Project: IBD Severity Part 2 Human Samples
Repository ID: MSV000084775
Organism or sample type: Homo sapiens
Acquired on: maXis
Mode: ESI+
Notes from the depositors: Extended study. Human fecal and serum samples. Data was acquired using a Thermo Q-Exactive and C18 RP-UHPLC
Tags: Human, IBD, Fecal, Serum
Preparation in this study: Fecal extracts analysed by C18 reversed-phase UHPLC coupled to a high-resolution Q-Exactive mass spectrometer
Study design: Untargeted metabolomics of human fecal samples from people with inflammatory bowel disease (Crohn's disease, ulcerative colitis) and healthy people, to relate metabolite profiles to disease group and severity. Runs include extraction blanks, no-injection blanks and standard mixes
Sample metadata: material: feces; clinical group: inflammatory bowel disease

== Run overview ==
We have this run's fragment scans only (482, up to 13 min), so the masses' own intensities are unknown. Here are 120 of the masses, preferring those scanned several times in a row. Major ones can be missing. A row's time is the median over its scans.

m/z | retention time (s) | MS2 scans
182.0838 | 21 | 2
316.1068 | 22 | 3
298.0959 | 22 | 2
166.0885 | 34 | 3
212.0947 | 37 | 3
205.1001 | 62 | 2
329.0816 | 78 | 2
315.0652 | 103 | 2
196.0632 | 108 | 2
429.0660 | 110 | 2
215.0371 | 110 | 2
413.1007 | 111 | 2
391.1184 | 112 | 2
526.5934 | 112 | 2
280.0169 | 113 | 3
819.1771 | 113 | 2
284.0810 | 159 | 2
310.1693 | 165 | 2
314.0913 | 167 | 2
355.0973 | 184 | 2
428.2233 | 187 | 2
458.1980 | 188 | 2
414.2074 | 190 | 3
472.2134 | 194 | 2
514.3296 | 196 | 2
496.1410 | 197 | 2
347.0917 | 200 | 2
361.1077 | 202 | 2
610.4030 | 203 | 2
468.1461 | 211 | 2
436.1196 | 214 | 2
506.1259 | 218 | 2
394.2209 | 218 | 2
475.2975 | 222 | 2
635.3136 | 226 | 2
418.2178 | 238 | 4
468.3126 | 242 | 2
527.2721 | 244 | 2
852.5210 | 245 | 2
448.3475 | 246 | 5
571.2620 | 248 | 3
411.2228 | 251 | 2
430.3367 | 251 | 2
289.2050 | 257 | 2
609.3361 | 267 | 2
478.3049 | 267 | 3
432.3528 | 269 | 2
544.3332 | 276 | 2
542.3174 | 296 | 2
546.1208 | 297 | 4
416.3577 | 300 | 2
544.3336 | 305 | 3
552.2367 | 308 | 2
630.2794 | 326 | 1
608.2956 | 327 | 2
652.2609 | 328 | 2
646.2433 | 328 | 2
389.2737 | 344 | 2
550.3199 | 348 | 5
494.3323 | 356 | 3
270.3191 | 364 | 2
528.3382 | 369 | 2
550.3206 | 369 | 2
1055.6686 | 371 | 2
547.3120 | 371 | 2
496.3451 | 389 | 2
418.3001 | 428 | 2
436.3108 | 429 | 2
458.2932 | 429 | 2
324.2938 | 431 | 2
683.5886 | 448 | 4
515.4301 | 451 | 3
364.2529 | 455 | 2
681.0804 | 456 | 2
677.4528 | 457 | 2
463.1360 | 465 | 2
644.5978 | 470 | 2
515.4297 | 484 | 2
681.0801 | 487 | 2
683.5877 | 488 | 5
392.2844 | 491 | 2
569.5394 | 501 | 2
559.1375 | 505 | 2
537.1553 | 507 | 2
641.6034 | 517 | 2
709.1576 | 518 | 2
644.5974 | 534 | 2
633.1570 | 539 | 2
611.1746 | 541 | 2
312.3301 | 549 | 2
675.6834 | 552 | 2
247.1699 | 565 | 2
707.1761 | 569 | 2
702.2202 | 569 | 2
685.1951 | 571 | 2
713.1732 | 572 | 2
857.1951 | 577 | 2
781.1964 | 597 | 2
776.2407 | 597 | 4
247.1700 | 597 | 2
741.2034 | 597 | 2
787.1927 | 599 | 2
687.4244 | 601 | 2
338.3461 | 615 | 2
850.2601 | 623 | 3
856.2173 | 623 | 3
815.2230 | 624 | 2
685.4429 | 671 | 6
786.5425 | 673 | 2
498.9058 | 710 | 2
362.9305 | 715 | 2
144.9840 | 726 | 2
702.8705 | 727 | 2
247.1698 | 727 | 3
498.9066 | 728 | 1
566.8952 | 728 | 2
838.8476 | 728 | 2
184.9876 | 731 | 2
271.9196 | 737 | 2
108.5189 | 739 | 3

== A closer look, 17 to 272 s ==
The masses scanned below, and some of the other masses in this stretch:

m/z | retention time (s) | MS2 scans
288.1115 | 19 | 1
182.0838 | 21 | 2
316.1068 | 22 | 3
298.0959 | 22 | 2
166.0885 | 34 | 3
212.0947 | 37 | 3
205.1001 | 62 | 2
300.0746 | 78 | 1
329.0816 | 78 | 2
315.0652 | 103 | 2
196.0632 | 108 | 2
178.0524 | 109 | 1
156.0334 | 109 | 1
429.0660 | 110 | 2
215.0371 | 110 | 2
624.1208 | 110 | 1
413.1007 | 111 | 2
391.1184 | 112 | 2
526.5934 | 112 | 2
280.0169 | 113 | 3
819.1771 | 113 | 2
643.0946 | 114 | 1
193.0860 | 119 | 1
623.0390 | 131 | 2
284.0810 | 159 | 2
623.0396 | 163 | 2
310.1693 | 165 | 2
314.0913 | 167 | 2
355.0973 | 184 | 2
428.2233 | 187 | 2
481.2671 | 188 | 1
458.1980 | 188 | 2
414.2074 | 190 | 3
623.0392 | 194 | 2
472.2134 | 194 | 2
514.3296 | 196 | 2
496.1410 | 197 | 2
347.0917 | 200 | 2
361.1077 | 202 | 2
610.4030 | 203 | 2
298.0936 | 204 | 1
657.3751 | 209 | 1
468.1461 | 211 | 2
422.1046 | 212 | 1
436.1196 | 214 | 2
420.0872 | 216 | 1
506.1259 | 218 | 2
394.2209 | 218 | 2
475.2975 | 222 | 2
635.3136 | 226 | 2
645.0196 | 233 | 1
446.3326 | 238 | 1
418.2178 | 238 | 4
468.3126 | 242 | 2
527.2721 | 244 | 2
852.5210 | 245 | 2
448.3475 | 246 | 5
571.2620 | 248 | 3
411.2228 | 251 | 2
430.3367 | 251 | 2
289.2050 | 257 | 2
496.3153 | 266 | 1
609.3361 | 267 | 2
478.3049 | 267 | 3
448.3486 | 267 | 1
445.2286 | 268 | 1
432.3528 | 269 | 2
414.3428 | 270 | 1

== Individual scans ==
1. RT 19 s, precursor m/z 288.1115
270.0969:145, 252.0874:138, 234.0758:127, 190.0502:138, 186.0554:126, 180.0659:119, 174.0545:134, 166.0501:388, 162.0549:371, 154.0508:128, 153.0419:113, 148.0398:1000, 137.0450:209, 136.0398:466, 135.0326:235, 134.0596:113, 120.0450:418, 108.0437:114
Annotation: Likely calcium adduct ion: CaC11H22NO5+.

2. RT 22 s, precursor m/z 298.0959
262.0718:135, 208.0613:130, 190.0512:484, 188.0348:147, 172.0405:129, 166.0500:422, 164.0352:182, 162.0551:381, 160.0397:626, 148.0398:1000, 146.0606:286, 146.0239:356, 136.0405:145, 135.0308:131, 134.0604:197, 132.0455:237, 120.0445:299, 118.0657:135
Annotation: Likely calcium adduct ion: CaC12H20NO5+.

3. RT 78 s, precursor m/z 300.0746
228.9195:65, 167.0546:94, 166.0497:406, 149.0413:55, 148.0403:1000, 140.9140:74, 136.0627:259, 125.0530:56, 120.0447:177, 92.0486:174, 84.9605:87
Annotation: Tentative composition C12H14NO8+. This scan alone may not settle the call.
Peaks:
  m/z 166.0497 C8H8NO3+
  m/z 148.0403 C8H6NO2+
  m/z 120.0447 C7H6NO+
  m/z 92.0486 C6H6N+

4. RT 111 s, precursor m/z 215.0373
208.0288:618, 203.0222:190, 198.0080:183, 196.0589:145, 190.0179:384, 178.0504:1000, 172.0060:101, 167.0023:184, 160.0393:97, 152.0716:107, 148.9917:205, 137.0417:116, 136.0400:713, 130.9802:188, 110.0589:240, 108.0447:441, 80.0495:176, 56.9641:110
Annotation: Likely calcium adduct ion: CaC8H14NOCl+.

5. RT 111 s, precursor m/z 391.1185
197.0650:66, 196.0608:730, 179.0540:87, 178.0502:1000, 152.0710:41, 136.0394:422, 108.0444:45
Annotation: Tentative composition C18H19N2O8+. Another ion of the same compound would help confirm this.
Peaks:
  m/z 196.0608 C9H10NO4+
  m/z 178.0502 C9H8NO3+
  m/z 152.0710 C8H10NO2+
  m/z 136.0394 C7H6NO2+
  m/z 108.0444 C6H6NO+

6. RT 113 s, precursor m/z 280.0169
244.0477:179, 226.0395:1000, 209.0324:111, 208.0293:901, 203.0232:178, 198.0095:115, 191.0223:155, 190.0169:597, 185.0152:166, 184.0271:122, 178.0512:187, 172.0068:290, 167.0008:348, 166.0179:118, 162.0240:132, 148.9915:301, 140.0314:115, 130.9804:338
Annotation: Reads as metal adduct ion. This scan alone may not settle the call.

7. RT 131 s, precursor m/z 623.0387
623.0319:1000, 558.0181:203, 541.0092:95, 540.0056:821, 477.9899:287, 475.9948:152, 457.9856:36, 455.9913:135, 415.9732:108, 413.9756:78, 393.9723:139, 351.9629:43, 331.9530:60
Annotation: Reads as inorganic or metal-containing ion. This scan alone may not settle the call.

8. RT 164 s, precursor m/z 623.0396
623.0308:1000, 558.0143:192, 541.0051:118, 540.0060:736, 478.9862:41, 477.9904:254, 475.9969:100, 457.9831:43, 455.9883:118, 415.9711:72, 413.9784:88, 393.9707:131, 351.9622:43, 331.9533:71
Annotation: Reads as inorganic or metal-containing ion. This scan alone may not settle the call.

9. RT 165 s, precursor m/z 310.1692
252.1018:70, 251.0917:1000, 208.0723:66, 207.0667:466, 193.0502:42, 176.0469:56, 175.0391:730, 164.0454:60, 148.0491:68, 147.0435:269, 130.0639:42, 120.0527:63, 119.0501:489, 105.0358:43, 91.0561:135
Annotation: [M]+ of C16H24NO5, probably Sinapine, COc1cc(C=CC(=O)OCC[N+](C)(C)C)cc(OC)c1O. This scan alone may not settle the call.
Peaks:
  m/z 251.0917 C13H15O5+ loss of C3H9N
  m/z 193.0502 C10H9O4+
  m/z 147.0435 C9H7O2+ coumaroyl acylium
  m/z 130.0639 C9H8N+
  m/z 119.0501 C8H7O+
Chance of each structure for C16H24NO5 [M]+:
  Sinapine, COc1cc(C=CC(=O)OCC[N+](C)(C)C)cc(OC)c1O (0.78)
  none of these (0.22)

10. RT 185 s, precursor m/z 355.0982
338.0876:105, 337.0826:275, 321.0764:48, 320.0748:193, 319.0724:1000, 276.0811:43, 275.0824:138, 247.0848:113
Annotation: Tentative composition C18H15N2O6+.
Peaks:
  m/z 337.0826 C18H13N2O5+ loss of H2O
  m/z 319.0724 C18H11N2O4+ loss of 2 H2O
  m/z 275.0824 C17H11N2O2+ loss of CH4O4
  m/z 247.0848 C16H11N2O+

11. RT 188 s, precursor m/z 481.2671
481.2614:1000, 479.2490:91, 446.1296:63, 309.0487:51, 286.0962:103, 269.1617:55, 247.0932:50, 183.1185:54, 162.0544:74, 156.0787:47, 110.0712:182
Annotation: Ion formula C20H42NaO11+; adduct and structure open. Another ion of the same compound would help confirm this.

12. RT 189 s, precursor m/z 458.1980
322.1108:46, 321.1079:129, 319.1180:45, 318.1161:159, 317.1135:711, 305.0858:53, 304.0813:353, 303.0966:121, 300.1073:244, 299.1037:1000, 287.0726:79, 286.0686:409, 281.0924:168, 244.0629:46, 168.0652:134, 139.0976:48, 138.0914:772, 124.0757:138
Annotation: Tentative composition C23H28N3O7+.
Peaks:
  m/z 304.0813 C15H14NO6+
  m/z 168.0652 C8H10NO3+
  m/z 138.0914 C8H12NO+
  m/z 124.0757 C7H10NO+

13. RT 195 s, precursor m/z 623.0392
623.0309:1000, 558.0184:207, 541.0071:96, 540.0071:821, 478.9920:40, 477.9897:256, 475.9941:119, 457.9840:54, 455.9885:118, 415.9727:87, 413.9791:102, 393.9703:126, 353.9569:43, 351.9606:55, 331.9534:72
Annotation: Reads as inorganic or metal-containing ion. This scan alone may not settle the call.

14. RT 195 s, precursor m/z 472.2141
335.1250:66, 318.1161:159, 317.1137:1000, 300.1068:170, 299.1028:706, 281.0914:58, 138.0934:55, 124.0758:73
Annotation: Tentative composition C24H30N3O7+.
Peaks:
  m/z 124.0758 C7H10NO+

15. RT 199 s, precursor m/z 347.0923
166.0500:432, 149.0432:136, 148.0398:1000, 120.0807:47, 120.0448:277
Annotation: Ion C16H15N2O7+, likely [M+H]+ of C16H14N2O7; structure open. This scan alone may not settle the call.
Peaks:
  m/z 166.0500 C8H8NO3+
  m/z 148.0398 C8H6NO2+
  m/z 120.0807 C8H10N+
  m/z 120.0448 C7H6NO+

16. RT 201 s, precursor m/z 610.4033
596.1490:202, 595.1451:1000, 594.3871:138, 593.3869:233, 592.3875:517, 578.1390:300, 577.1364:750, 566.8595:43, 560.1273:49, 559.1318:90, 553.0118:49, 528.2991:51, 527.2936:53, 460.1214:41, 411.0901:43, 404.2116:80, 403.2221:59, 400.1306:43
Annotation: Tentative composition C33H56NO9+. This scan alone may not settle the call. Much of the strong signal is not assigned to this ion.

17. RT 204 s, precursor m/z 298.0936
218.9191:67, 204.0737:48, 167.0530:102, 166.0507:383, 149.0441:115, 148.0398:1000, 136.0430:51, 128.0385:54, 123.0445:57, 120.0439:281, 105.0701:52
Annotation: Ion C13H16NO7+, likely [M+H]+ of C13H15NO7; structure open.
Peaks:
  m/z 166.0507 C8H8NO3+
  m/z 148.0398 C8H6NO2+
  m/z 123.0445 C7H7O2+
  m/z 120.0439 C7H6NO+
  m/z 105.0701 C8H9+

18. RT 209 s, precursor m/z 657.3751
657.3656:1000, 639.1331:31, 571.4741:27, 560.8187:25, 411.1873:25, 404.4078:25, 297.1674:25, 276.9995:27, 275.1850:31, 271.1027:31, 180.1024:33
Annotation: Tentative composition C28H58NaO15+. Another ion of the same compound would help confirm this.

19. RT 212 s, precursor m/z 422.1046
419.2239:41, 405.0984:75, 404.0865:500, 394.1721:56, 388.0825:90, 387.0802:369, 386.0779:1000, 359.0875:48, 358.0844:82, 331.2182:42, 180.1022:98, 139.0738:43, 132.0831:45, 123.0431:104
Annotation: Tentative composition C21H16N3O7+.
Peaks:
  m/z 404.0865 C21H14N3O6+ loss of H2O
  m/z 386.0779 C21H12N3O5+ loss of 2 H2O
  m/z 358.0844 C20H12N3O4+ loss of CH2O2 + H2O
  m/z 123.0431 C7H7O2+

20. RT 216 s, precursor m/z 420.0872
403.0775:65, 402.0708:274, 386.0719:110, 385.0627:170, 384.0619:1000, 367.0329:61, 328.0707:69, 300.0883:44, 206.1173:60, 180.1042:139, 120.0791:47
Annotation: Tentative composition C21H14N3O7+.
Peaks:
  m/z 402.0708 C21H12N3O6+ loss of H2O
  m/z 328.0707 C19H10N3O3+ loss of C2H4O4

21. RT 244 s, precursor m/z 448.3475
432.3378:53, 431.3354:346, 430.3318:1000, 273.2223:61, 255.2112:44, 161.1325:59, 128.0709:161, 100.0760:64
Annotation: Ion formula C27H46NO4+; adduct and structure open. Likely class: Steroids and steroid derivatives.
Peaks:
  m/z 430.3318 C27H44NO3+ loss of H2O
  m/z 273.2223 C19H29O+
  m/z 255.2112 C19H27+
  m/z 161.1325 C12H17+
  m/z 128.0709 C6H10NO2+
  m/z 100.0760 C5H10NO+

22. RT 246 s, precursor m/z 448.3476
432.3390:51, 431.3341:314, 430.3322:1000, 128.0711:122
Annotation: Ion formula C27H46NO4+; adduct and structure open. Likely class: Steroids and steroid derivatives.
Peaks:
  m/z 430.3322 C27H44NO3+ loss of H2O
  m/z 128.0711 C6H10NO2+

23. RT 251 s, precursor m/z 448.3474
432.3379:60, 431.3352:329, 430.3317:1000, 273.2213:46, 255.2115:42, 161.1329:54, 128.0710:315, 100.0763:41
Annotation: Ion formula C27H46NO4+; adduct and structure open. Likely class: Steroids and steroid derivatives.
Peaks:
  m/z 430.3317 C27H44NO3+ loss of H2O
  m/z 273.2213 C19H29O+
  m/z 255.2115 C19H27+
  m/z 161.1329 C12H17+
  m/z 128.0710 C6H10NO2+
  m/z 100.0763 C5H10NO+

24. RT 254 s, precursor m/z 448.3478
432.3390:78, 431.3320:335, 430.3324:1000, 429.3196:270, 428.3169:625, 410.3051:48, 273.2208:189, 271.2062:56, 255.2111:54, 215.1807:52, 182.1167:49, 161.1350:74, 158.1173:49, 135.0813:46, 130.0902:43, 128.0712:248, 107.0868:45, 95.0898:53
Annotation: Ion formula C27H46NO4+; adduct and structure open. Likely class: Steroids and steroid derivatives.
Peaks:
  m/z 430.3324 C27H44NO3+ loss of H2O
  m/z 273.2208 C19H29O+
  m/z 271.2062 C19H27O+
  m/z 255.2111 C19H27+
  m/z 215.1807 C16H23+
  m/z 182.1167 C10H16NO2+
  m/z 158.1173 C8H16NO2+
  m/z 135.0813 C9H11O+
  m/z 128.0712 C6H10NO2+
  m/z 107.0868 C8H11+

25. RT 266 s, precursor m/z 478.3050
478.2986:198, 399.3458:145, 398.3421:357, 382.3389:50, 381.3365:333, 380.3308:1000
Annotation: Tentative composition C27H44NO4S+. Likely class: Steroids and steroid derivatives.
Peaks:
  m/z 478.2986 C27H44NO4S+ precursor
  m/z 398.3421 C27H44NO+ loss of SO3
  m/z 380.3308 C27H42N+ loss of H2O4S

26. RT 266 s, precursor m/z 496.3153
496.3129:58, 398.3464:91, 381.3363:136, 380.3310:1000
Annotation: Ion C27H46NO5S+, likely [M+H]+ of C27H45NO5S; structure open. Likely class: Steroids and steroid derivatives. This scan alone may not settle the call.
Peaks:
  m/z 380.3310 C24H46NS+
Chance of each structure for C27H45NO5S [M+H]+:
  CC1CCC2(NC1)OC1CC3C4CCC5CC(OS(=O)(=O)O)CCC5(C)C4CCC3(C)C1C2C (in silico) (0.15)
  none of these (0.85)

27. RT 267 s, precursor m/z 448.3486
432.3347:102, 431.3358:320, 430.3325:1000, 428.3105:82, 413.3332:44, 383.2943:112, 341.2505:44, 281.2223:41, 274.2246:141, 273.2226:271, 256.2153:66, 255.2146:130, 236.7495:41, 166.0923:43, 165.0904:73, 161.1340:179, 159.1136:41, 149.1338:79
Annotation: Ion formula C27H46NO4+; adduct and structure open. Likely class: Steroids and steroid derivatives.
Peaks:
  m/z 430.3325 C27H44NO3+ loss of H2O
  m/z 383.2943 C26H39O2+
  m/z 273.2226 C19H29O+
  m/z 165.0904 C10H13O2+

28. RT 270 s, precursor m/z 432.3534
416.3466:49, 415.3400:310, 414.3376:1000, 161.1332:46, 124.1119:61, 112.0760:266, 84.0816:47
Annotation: Tentatively CC1CNC2C(C)C3C(CC4C5CCC6CC(O)CCC6(C)C5CCC43C)OC2(O)C1 or a related isomer (C27H45NO3, [M+H]+). Likely class: Steroids and steroid derivatives.
Peaks:
  m/z 414.3376 C27H44NO2+ loss of H2O
  m/z 161.1332 C12H17+
  m/z 124.1119 C8H14N+
  m/z 112.0760 C6H10NO+
  m/z 84.0816 C5H10N+
Chance of each structure for C27H45NO3 [M+H]+:
  CC1CNC2C(C)C3C(CC4C5CCC6CC(O)CCC6(C)C5CCC43C)OC2(O)C1 (0.35)
  CC1CNC2(CC1O)OC1CC3C4CCC5CC(O)CCC5(C)C4CCC3(C)C1C2C (0.06)
  Peimine, CC1CCC2N(C1)CC1C3CC4C(CC(O)C5CC(O)CCC54C)C3CCC1C2(C)O (0.03)
  none of these (0.56)

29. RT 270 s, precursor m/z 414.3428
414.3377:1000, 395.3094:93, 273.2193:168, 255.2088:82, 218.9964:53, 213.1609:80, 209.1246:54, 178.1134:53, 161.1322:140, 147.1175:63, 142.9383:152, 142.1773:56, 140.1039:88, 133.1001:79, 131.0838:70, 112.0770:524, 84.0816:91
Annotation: Elutes with scan 28, and the two masses fit one molecule, C27H45NO3, as [M+H]+ there and [M+H-H2O]+ here. That would make the ion C27H44NO2+.

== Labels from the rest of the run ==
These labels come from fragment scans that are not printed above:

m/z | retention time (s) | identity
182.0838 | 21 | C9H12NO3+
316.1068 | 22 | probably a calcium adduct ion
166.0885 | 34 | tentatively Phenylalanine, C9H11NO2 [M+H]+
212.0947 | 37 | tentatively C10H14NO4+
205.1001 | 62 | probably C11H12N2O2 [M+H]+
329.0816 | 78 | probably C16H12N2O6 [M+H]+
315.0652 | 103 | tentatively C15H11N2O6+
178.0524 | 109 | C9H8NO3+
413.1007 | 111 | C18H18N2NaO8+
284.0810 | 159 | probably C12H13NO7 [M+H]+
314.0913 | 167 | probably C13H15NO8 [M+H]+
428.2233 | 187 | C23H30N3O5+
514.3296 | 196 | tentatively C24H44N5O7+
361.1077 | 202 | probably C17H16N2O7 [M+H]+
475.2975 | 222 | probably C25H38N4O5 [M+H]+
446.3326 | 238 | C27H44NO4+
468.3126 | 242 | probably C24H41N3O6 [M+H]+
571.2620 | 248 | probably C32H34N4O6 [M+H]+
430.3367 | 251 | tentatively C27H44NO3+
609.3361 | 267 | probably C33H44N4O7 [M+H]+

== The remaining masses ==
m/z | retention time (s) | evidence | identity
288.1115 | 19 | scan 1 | probably a calcium adduct ion
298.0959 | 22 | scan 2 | probably a calcium adduct ion
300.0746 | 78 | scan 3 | tentatively C12H14NO8+
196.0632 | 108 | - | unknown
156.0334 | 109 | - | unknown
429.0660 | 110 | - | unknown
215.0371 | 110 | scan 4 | probably a calcium adduct ion
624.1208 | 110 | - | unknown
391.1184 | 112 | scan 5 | tentatively C18H19N2O8+
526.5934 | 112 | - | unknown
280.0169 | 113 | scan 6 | probably a metal adduct ion
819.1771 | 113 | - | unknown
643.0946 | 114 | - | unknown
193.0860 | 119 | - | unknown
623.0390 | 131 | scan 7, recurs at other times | probably an inorganic or metal-containing ion (perhaps background, or a peak's tail)
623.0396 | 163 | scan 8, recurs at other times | probably an inorganic or metal-containing ion (perhaps background, or a peak's tail)
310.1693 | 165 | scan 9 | likely Sinapine, C16H24NO5 [M]+
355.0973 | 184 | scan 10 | tentatively C18H15N2O6+
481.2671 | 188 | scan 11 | probably C20H42NaO11+
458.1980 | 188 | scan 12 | tentatively C23H28N3O7+
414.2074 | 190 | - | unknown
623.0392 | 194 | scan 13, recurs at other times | probably an inorganic or metal-containing ion (perhaps background, or a peak's tail)
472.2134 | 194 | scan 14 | tentatively C24H30N3O7+
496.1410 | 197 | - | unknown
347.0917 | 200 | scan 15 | probably C16H14N2O7 [M+H]+
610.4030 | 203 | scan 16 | tentatively C33H56NO9+ (the spectrum may be mixed)
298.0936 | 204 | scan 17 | probably C13H15NO7 [M+H]+
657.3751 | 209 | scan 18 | tentatively C28H58NaO15+
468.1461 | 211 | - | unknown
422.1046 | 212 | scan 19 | tentatively C21H16N3O7+
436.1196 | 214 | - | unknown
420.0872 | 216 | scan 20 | tentatively C21H14N3O7+
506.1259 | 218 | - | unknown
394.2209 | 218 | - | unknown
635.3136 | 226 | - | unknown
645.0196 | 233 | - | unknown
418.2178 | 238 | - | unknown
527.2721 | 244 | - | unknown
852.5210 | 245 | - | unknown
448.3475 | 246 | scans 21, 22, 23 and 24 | C27H46NO4+
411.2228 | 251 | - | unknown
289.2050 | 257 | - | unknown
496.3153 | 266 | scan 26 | probably C27H45NO5S [M+H]+
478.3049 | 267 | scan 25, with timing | probably [M+H-H2O]+ of the molecule that gives 496.3153 (C27H45NO5S)
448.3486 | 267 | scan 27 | C27H46NO4+
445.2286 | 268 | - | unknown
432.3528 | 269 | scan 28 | tentatively CC1CNC2C(C)C3C(CC4C5CCC6CC(O)CCC6(C)C5CCC43C)OC2(O)C1 or an isomer, C27H45NO3 [M+H]+
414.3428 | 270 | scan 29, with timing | probably [M+H-H2O]+ of the molecule that gives 432.3528 (C27H45NO3)

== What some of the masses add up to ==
- At 266 s, 2 masses probably come from one molecule, C27H45NO5S: 496.3153 [M+H]+ and 478.3049 [M+H-H2O]+.
- At 269 s, 2 masses probably come from one molecule, tentatively CC1CNC2C(C)C3C(CC4C5CCC6CC(O)CCC6(C)C5CCC43C)OC2(O)C1 or an isomer (C27H45NO3): 432.3528 [M+H]+ and 414.3428 [M+H-H2O]+.